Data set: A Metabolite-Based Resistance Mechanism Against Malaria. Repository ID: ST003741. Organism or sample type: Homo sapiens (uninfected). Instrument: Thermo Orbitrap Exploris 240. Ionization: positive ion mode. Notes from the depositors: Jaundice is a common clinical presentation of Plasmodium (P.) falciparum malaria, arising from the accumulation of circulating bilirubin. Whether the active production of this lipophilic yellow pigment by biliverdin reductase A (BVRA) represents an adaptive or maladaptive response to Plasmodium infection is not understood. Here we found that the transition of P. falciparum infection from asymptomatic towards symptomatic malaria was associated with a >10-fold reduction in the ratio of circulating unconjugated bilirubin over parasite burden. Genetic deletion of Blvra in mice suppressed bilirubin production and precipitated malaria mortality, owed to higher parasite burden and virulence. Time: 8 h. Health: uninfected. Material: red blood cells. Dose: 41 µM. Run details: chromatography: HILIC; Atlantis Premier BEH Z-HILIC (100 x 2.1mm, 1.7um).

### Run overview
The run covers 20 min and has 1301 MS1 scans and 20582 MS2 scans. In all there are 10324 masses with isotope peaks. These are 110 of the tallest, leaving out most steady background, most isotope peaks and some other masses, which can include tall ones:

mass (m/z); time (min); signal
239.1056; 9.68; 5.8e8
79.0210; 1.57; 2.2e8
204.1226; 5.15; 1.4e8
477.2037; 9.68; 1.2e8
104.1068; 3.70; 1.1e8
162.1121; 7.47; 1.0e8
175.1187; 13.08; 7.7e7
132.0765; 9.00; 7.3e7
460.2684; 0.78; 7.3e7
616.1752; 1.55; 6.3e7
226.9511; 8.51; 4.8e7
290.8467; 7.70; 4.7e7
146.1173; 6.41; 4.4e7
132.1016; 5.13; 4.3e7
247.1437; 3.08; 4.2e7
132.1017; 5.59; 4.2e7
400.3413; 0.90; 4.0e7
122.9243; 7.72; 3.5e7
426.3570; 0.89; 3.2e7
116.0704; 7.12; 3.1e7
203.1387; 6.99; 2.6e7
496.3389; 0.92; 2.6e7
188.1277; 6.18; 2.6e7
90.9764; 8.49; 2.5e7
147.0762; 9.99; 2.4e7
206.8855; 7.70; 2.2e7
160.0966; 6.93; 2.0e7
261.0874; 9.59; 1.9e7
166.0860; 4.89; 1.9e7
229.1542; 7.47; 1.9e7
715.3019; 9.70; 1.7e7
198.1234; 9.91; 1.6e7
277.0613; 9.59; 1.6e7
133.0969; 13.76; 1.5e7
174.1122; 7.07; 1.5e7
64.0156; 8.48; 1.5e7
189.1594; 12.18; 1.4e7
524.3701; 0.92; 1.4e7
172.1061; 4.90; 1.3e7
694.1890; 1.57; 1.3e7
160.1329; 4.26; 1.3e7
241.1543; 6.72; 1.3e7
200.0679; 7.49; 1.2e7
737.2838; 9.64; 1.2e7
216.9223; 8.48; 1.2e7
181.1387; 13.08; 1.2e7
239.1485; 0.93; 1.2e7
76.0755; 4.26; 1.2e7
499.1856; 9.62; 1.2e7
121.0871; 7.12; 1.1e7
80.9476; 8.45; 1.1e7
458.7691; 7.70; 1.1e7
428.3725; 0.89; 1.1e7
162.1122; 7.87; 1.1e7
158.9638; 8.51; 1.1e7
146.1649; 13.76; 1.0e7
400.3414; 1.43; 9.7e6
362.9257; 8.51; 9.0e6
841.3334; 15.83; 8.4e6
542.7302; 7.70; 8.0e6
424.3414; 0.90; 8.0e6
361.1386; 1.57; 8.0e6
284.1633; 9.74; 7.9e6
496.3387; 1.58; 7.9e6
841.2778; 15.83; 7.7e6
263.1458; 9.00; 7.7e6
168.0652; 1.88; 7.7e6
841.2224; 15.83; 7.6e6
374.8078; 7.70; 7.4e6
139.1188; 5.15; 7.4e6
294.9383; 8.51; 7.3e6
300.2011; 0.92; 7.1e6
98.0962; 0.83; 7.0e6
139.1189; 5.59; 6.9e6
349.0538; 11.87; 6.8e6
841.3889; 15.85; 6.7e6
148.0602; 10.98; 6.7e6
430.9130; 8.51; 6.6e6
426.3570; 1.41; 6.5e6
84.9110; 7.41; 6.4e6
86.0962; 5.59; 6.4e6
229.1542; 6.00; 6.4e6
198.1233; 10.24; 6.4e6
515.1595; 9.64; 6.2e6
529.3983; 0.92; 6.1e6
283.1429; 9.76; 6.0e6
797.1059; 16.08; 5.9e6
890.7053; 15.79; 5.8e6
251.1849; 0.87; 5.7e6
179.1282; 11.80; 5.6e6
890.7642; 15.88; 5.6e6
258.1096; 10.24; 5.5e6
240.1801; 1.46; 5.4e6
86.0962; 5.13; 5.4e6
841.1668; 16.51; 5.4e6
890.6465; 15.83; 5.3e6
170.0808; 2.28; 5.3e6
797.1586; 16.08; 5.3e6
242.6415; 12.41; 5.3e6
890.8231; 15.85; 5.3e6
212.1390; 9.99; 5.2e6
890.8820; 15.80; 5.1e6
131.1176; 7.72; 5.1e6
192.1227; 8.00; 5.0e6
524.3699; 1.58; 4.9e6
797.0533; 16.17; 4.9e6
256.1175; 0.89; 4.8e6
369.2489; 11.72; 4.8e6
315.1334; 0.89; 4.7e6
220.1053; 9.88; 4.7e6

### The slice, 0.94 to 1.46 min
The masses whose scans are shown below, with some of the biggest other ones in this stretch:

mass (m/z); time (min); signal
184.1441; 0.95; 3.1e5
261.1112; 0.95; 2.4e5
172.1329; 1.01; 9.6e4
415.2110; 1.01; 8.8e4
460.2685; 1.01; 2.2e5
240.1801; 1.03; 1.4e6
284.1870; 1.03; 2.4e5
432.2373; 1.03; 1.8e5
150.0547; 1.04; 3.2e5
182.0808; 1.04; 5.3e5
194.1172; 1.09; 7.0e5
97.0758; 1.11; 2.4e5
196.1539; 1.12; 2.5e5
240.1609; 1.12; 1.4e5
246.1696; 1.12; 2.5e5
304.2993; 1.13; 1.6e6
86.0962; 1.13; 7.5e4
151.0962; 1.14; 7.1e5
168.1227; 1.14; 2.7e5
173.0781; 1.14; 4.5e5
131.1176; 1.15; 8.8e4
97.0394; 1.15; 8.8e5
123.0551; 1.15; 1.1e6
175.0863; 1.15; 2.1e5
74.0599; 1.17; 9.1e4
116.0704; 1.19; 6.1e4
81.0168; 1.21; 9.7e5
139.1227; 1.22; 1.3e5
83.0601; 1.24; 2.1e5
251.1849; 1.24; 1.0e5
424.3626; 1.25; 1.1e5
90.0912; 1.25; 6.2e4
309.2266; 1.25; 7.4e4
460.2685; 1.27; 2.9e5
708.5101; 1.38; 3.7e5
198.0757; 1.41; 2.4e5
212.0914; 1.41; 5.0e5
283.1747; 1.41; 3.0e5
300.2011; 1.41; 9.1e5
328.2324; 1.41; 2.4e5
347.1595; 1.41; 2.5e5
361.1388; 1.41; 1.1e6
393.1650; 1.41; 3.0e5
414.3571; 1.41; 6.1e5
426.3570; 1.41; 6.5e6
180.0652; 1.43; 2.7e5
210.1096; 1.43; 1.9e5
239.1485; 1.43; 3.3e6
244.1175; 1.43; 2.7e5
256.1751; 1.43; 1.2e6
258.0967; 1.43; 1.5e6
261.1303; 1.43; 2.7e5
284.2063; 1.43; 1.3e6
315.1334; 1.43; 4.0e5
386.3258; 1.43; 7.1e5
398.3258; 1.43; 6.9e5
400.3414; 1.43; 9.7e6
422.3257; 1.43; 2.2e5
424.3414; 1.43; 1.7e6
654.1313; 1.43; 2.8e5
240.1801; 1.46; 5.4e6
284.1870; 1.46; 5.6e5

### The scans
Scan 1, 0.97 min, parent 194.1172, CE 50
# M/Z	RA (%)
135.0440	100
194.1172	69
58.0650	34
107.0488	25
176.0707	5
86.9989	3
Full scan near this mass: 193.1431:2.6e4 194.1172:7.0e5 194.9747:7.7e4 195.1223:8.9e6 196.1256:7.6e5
Losses from the precursor: C3H9N to 135.0440. Fragments with one fitting formula: 107.0488 C7H7O+, 58.0650 C3H8N+. Formula: undetermined. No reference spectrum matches.

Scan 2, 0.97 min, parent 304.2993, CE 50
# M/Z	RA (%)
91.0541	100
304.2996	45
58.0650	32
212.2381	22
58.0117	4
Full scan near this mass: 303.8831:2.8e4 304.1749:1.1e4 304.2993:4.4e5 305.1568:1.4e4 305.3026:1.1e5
Benzododecinium, CCCCCCCCCCCC[N+](C)(C)Cc1ccccc1 or a close isomer (C21H38N, [M]+). Class: Benzene and substituted derivatives.
Peak assignments:
- 58.0650 C3H8N+
- 91.0541 C7H7+
- 304.2996 C21H38N+ (precursor)

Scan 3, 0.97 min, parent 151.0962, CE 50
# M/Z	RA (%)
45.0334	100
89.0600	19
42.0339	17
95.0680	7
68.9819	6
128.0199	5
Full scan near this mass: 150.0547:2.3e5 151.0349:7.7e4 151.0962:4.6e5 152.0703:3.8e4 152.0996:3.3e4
[M+H]+ of C6H14O4; best candidate, uncertain: Triethylene glycol, OCCOCCOCCO. Class: Organooxygen compounds.
Peak assignments:
- 45.0334 C2H5O+ (loss of C4H10O3)
- 89.0600 C4H9O2+ (loss of C2H6O2)
Structure candidates for C6H14O4 [M+H]+, most likely first:
- Triethylene glycol, OCCOCCOCCO (55%)
- not listed (45%)

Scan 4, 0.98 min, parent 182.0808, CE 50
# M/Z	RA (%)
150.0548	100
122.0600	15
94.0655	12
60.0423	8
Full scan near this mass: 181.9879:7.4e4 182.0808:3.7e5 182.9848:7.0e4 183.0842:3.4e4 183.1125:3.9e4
C9H12NO3+; most likely C9H11NO3 as [M+H]+. No structure assigned.
Peak assignments:
- 94.0655 C6H8N+ (loss of C3H4O3)
- 122.0600 C7H8NO+ (loss of C2H4O2)
- 150.0548 C8H8NO2+ (loss of CH4O)
Structure candidates for C9H11NO3 [M+H]+, most likely first:
- 3-hydroxy-5-(methoxymethyl)-2-methylpyridine-4-carbaldehyde, COCc1cnc(C)c(O)c1C=O (13%)
- 1-methoxy-6-methyl-1,3-dihydrofuro[3,4-c]pyridin-7-ol, COC1OCc2cnc(C)c(O)c21 (7%)
- not listed (80%)

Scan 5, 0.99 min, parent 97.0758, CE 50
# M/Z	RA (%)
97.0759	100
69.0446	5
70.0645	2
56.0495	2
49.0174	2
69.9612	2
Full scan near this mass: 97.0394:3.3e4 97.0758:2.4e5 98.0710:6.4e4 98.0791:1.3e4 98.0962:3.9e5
Ion formula C5H9N2+; adduct and structure open.
Peak assignments:
- 56.0495 C3H6N+ (loss of C2H3N)
- 69.0446 C3H5N2+ (loss of C2H4)
- 70.0645 C4H8N+ (loss of HCN)
- 97.0759 C5H9N2+ (precursor)

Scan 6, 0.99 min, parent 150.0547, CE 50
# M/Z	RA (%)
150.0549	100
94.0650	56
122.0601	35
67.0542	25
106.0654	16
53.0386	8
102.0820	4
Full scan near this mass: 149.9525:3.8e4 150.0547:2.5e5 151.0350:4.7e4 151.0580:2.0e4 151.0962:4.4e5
Appears at about the same time as scan 4, which has this ion among its fragments, so it may be a piece formed before the scan. From this scan alone: Ion formula C8H8NO2+; adduct and structure open. Class: Pyridines and derivatives.
Peak assignments:
- 53.0386 C4H5+ (loss of C4H3NO2)
- 67.0542 C5H7+ (loss of C3HNO2)
- 94.0650 C6H8N+ (loss of C2O2)
- 106.0654 C7H8N+ (loss of CO2)
- 122.0601 C7H8NO+ (loss of CO)
- 150.0549 C8H8NO2+ (precursor)

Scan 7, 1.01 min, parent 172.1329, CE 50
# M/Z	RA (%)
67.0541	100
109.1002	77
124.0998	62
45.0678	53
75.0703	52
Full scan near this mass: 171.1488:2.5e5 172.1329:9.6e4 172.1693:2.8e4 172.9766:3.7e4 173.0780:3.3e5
Ion formula C9H18NO2+; adduct and structure open.
Peak assignments:
- 67.0541 C5H7+ (loss of C4H11NO2)
- 109.1002 C8H13+ (loss of CH5NO2)

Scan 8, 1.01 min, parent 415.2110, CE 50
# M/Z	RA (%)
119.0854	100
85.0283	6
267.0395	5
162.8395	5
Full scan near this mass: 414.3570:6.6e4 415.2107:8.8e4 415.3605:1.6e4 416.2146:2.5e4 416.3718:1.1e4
Ion formula C24H31O6+; adduct and structure open.
Peak assignments:
- 85.0283 C4H5O2+
- 119.0854 C9H11+

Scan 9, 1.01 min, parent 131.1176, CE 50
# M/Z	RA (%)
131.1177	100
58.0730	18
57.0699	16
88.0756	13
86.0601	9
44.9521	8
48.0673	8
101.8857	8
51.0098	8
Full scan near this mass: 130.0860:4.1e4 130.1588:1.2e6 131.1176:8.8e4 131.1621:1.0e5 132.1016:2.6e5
C6H15N2O+; most likely C6H14N2O as [M+H]+. No structure assigned. The spectrum may be mixed.

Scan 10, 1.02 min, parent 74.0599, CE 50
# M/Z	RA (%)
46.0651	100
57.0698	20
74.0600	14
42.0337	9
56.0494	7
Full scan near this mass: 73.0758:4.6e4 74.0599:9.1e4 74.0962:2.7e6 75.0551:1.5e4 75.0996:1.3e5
C3H8NO+; most likely C3H7NO as [M+H]+. No structure assigned. The spectrum may be mixed.
Peak assignments:
- 42.0337 C2H4N+ (loss of CH4O)
- 46.0651 C2H8N+ (loss of CO)
- 56.0494 C3H6N+ (loss of H2O)
- 74.0600 C3H8NO+ (precursor)
Structure candidates for C3H7NO [M+H]+, most likely first:
- Dimethylformamide, CN(C)C=O (49%)
- N-Methylacetamide, CNC(C)=O (11%)
- not listed (40%)

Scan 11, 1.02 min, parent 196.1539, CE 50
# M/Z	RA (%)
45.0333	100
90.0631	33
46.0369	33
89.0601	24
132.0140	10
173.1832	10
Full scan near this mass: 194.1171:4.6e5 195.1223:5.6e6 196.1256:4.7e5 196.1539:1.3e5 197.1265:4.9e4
[M+NH4]+ of C8H18O4; best candidate, uncertain: 2-[2-(2-Ethoxyethoxy)ethoxy]ethanol, CCOCCOCCOCCO. The spectrum may be mixed.
Peak assignments:
- 45.0333 C2H5O+
- 89.0601 C4H9O2+
Structure candidates for C8H18O4 [M+NH4]+, most likely first:
- 2-[2-(2-Ethoxyethoxy)ethoxy]ethanol, CCOCCOCCOCCO (54%)
- not listed (46%)

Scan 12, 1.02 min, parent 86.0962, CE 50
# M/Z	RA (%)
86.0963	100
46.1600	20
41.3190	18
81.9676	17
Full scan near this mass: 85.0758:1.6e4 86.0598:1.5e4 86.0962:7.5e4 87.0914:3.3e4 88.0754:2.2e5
Ion formula C5H12N+; adduct and structure open. A better scan would help confirm this.

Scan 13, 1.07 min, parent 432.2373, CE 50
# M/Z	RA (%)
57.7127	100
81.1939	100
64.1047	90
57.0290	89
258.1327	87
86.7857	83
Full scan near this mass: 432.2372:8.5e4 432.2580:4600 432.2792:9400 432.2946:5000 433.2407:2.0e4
Ion formula C24H34NO6+; adduct and structure open. This ion alone may not settle the call. Much of the strong signal is not assigned to this ion.

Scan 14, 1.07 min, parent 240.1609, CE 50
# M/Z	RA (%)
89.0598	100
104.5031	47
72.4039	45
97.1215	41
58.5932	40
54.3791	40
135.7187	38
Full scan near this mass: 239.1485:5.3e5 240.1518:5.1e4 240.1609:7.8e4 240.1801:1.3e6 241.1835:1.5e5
Best ion formula, uncertain: C10H24NO5+. The selected precursor is its M+2 isotope peak. The spectrum may be mixed.

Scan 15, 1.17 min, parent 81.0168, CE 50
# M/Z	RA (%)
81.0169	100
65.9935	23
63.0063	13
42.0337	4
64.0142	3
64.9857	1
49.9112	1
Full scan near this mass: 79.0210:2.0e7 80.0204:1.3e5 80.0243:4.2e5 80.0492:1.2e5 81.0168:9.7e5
Losses from the precursor: H2O to 63.0063. Fragments with one fitting formula: 42.0337 C2H4N+. Formula: undetermined. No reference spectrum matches.

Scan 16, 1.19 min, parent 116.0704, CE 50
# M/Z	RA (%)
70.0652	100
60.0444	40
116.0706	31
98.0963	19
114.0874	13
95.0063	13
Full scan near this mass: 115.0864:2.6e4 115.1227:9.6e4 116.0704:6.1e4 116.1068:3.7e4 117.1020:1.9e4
C5H10NO2+; most likely C5H9NO2 as [M+H]+. No structure assigned. Class: Carboxylic acids and derivatives.
Peak assignments:
- 60.0444 C2H6NO+ (loss of C3H4O)
- 70.0652 C4H8N+ (loss of CH2O2)
- 116.0706 C5H10NO2+ (precursor)
Structure candidates for C5H9NO2 [M+H]+, most likely first:
- Proline, O=C(O)C1CCCN1 (37%)
- Allylglycine, C=CCC(N)C(=O)O (4%)
- not listed (59%)

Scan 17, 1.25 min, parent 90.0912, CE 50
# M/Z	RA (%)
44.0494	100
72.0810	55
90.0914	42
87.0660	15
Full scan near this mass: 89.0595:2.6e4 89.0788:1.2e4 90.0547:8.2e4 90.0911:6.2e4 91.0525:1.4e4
C4H12NO+; most likely C4H11NO as [M+H]+. No structure assigned. The spectrum may be mixed.
Peak assignments:
- 44.0494 C2H6N+ (loss of C2H6O)
- 72.0810 C4H10N+ (loss of H2O)
- 90.0914 C4H12NO+ (precursor)
Structure candidates for C4H11NO [M+H]+, most likely first:
- Dimethylethanolamine, CN(C)CCO (41%)
- 2-(ethylamino)ethanol, CCNCCO (8%)
- propan-2-yloxymethanamine, CC(C)OCN (3%)
- not listed (48%)

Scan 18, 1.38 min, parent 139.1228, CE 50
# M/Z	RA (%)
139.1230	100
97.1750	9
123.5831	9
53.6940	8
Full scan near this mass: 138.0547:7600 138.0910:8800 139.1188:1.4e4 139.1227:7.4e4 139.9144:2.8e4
Best ion formula, uncertain: C8H15N2+. A better scan would help confirm this.

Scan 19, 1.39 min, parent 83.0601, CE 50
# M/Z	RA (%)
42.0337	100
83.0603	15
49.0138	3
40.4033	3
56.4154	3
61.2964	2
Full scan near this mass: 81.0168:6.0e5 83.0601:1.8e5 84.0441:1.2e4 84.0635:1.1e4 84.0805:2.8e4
Ion formula C4H7N2+; adduct and structure open. A better scan would help confirm this.
Peak assignments:
- 42.0337 C2H4N+ (loss of C2H3N)
- 83.0603 C4H7N2+ (precursor)

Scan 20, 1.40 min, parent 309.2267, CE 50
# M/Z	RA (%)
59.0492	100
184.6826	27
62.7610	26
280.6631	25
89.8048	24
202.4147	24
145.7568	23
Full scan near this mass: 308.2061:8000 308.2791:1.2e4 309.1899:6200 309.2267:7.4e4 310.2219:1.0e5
Best ion formula, uncertain: C15H33O6+. A better scan would help confirm this. Much of the strong signal is not assigned to this ion.

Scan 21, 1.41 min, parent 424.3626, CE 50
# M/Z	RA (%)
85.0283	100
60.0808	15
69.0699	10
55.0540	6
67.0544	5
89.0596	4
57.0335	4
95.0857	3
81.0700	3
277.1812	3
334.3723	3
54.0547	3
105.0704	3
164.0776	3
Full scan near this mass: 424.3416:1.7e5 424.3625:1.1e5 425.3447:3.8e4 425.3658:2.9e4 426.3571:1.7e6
Likely Laureth-5, CCCCCCCCCCCCOCCOCCOCCOCCOCCO or a close isomer (C22H46O6, [M+NH4]+). A better scan would help confirm this. The spectrum may be mixed.
Peak assignments:
- 55.0540 C4H7+
- 67.0544 C5H7+
- 69.0699 C5H9+
- 85.0283 C4H5O2+
Structure candidates for C22H46O6 [M+NH4]+, most likely first:
- Laureth-5, CCCCCCCCCCCCOCCOCCOCCOCCOCCO (38%)
- not listed (62%)

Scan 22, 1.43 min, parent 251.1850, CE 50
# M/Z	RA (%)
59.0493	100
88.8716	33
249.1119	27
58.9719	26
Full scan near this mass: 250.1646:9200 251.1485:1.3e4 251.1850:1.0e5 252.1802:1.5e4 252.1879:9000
Best ion formula, uncertain: C12H27O5+.
Peak assignments:
- 59.0493 C3H7O+ (loss of C9H20O4)
Structure candidates for C12H26O5 [M+H]+, most likely first:
- Tetrapropylene glycol, CC(O)COC(C)COC(C)COC(C)CO (37%)
- not listed (63%)

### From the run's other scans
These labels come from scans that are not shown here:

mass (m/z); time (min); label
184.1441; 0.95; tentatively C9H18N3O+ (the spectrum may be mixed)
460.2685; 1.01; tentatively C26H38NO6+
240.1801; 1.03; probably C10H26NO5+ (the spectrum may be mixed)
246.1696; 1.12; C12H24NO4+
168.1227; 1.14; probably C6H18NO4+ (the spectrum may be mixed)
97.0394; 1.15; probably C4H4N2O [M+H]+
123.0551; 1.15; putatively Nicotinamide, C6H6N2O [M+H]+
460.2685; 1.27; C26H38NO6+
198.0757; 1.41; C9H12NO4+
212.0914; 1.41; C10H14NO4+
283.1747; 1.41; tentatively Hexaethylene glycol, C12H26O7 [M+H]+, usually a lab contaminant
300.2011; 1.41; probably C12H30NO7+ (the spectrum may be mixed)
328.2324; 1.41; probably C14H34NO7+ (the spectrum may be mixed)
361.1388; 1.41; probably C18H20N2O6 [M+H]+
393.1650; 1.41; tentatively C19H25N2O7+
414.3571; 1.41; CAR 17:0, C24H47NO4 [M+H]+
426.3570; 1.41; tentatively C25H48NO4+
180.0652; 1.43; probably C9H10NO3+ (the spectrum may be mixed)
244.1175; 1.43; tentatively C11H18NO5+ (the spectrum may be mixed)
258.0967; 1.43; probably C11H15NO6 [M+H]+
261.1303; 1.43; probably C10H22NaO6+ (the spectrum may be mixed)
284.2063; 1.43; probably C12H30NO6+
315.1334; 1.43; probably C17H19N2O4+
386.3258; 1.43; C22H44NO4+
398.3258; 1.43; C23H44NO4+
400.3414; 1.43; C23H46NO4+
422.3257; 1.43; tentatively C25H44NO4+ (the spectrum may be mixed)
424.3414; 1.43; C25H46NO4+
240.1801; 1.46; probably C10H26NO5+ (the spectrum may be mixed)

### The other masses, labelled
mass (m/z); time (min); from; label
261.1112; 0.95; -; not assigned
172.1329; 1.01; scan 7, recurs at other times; C9H18NO2+ (perhaps background, or a peak's tail)
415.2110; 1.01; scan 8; C24H31O6+
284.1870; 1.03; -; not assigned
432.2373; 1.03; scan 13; probably C24H34NO6+ (the spectrum may be mixed)
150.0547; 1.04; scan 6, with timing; C8H8NO2+, probably an in-source fragment of the molecule that gives 182.0808 (C9H11NO3)
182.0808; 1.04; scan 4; probably C9H11NO3 [M+H]+
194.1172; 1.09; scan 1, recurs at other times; not assigned (perhaps background, or a peak's tail)
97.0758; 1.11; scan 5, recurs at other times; C5H9N2+ (perhaps background, or a peak's tail)
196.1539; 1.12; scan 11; tentatively 2-[2-(2-Ethoxyethoxy)ethoxy]ethanol, C8H18O4 [M+NH4]+ (the spectrum may be mixed), usually a lab contaminant
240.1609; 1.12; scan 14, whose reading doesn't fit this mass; not assigned
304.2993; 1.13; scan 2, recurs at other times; Benzododecinium or an isomer, C21H38N [M]+, usually a lab contaminant (perhaps background, or a peak's tail)
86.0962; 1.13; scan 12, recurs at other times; probably C5H12N+ (perhaps background, or a peak's tail)
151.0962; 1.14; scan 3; tentatively Triethylene glycol, C6H14O4 [M+H]+, usually a lab contaminant
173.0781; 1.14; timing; probably [M+Na]+ of the molecule that gives 151.0962 (tentatively Triethylene glycol), usually a lab contaminant
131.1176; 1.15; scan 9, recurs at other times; probably C6H14N2O [M+H]+ (the spectrum may be mixed) (perhaps background, or a peak's tail)
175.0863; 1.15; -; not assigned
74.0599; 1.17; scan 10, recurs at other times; probably C3H7NO [M+H]+ (the spectrum may be mixed) (perhaps background, or a peak's tail)
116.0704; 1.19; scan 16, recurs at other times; probably C5H9NO2 [M+H]+ (perhaps background, or a peak's tail)
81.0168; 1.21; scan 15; not assigned
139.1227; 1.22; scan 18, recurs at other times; tentatively C8H15N2+ (perhaps background, or a peak's tail)
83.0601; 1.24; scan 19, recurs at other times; probably C4H7N2+ (perhaps background, or a peak's tail)
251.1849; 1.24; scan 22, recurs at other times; tentatively C12H27O5+ (perhaps background, or a peak's tail)
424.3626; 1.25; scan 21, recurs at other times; likely Laureth-5 or an isomer, C22H46O6 [M+NH4]+ (the spectrum may be mixed), usually a lab contaminant (perhaps background, or a peak's tail)
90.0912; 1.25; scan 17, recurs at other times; probably C4H11NO [M+H]+ (the spectrum may be mixed) (perhaps background, or a peak's tail)
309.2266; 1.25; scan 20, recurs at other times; tentatively C15H33O6+ (the spectrum may be mixed) (perhaps background, or a peak's tail)
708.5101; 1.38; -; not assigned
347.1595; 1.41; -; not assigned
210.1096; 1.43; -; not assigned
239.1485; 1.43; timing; probably [M+H]+ of the molecule that gives 261.1303 (C10H22O6)
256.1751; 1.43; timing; probably [M+NH4]+ of the molecule that gives 261.1303 (C10H22O6)
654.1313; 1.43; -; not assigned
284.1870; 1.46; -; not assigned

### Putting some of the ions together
- At 1.04 min, 2 masses probably come from one molecule, C9H11NO3: 182.0808 [M+H]+ and 150.0547 fragment.
- At 1.14 min, 2 masses probably come from one molecule, tentatively Triethylene glycol (C6H14O4), usually a lab contaminant: 151.0962 [M+H]+ and 173.0781 [M+Na]+.
- At 1.43 min, 3 masses probably come from one molecule, C10H22O6: 261.1303 [M+Na]+, 239.1485 [M+H]+ and 256.1751 [M+NH4]+.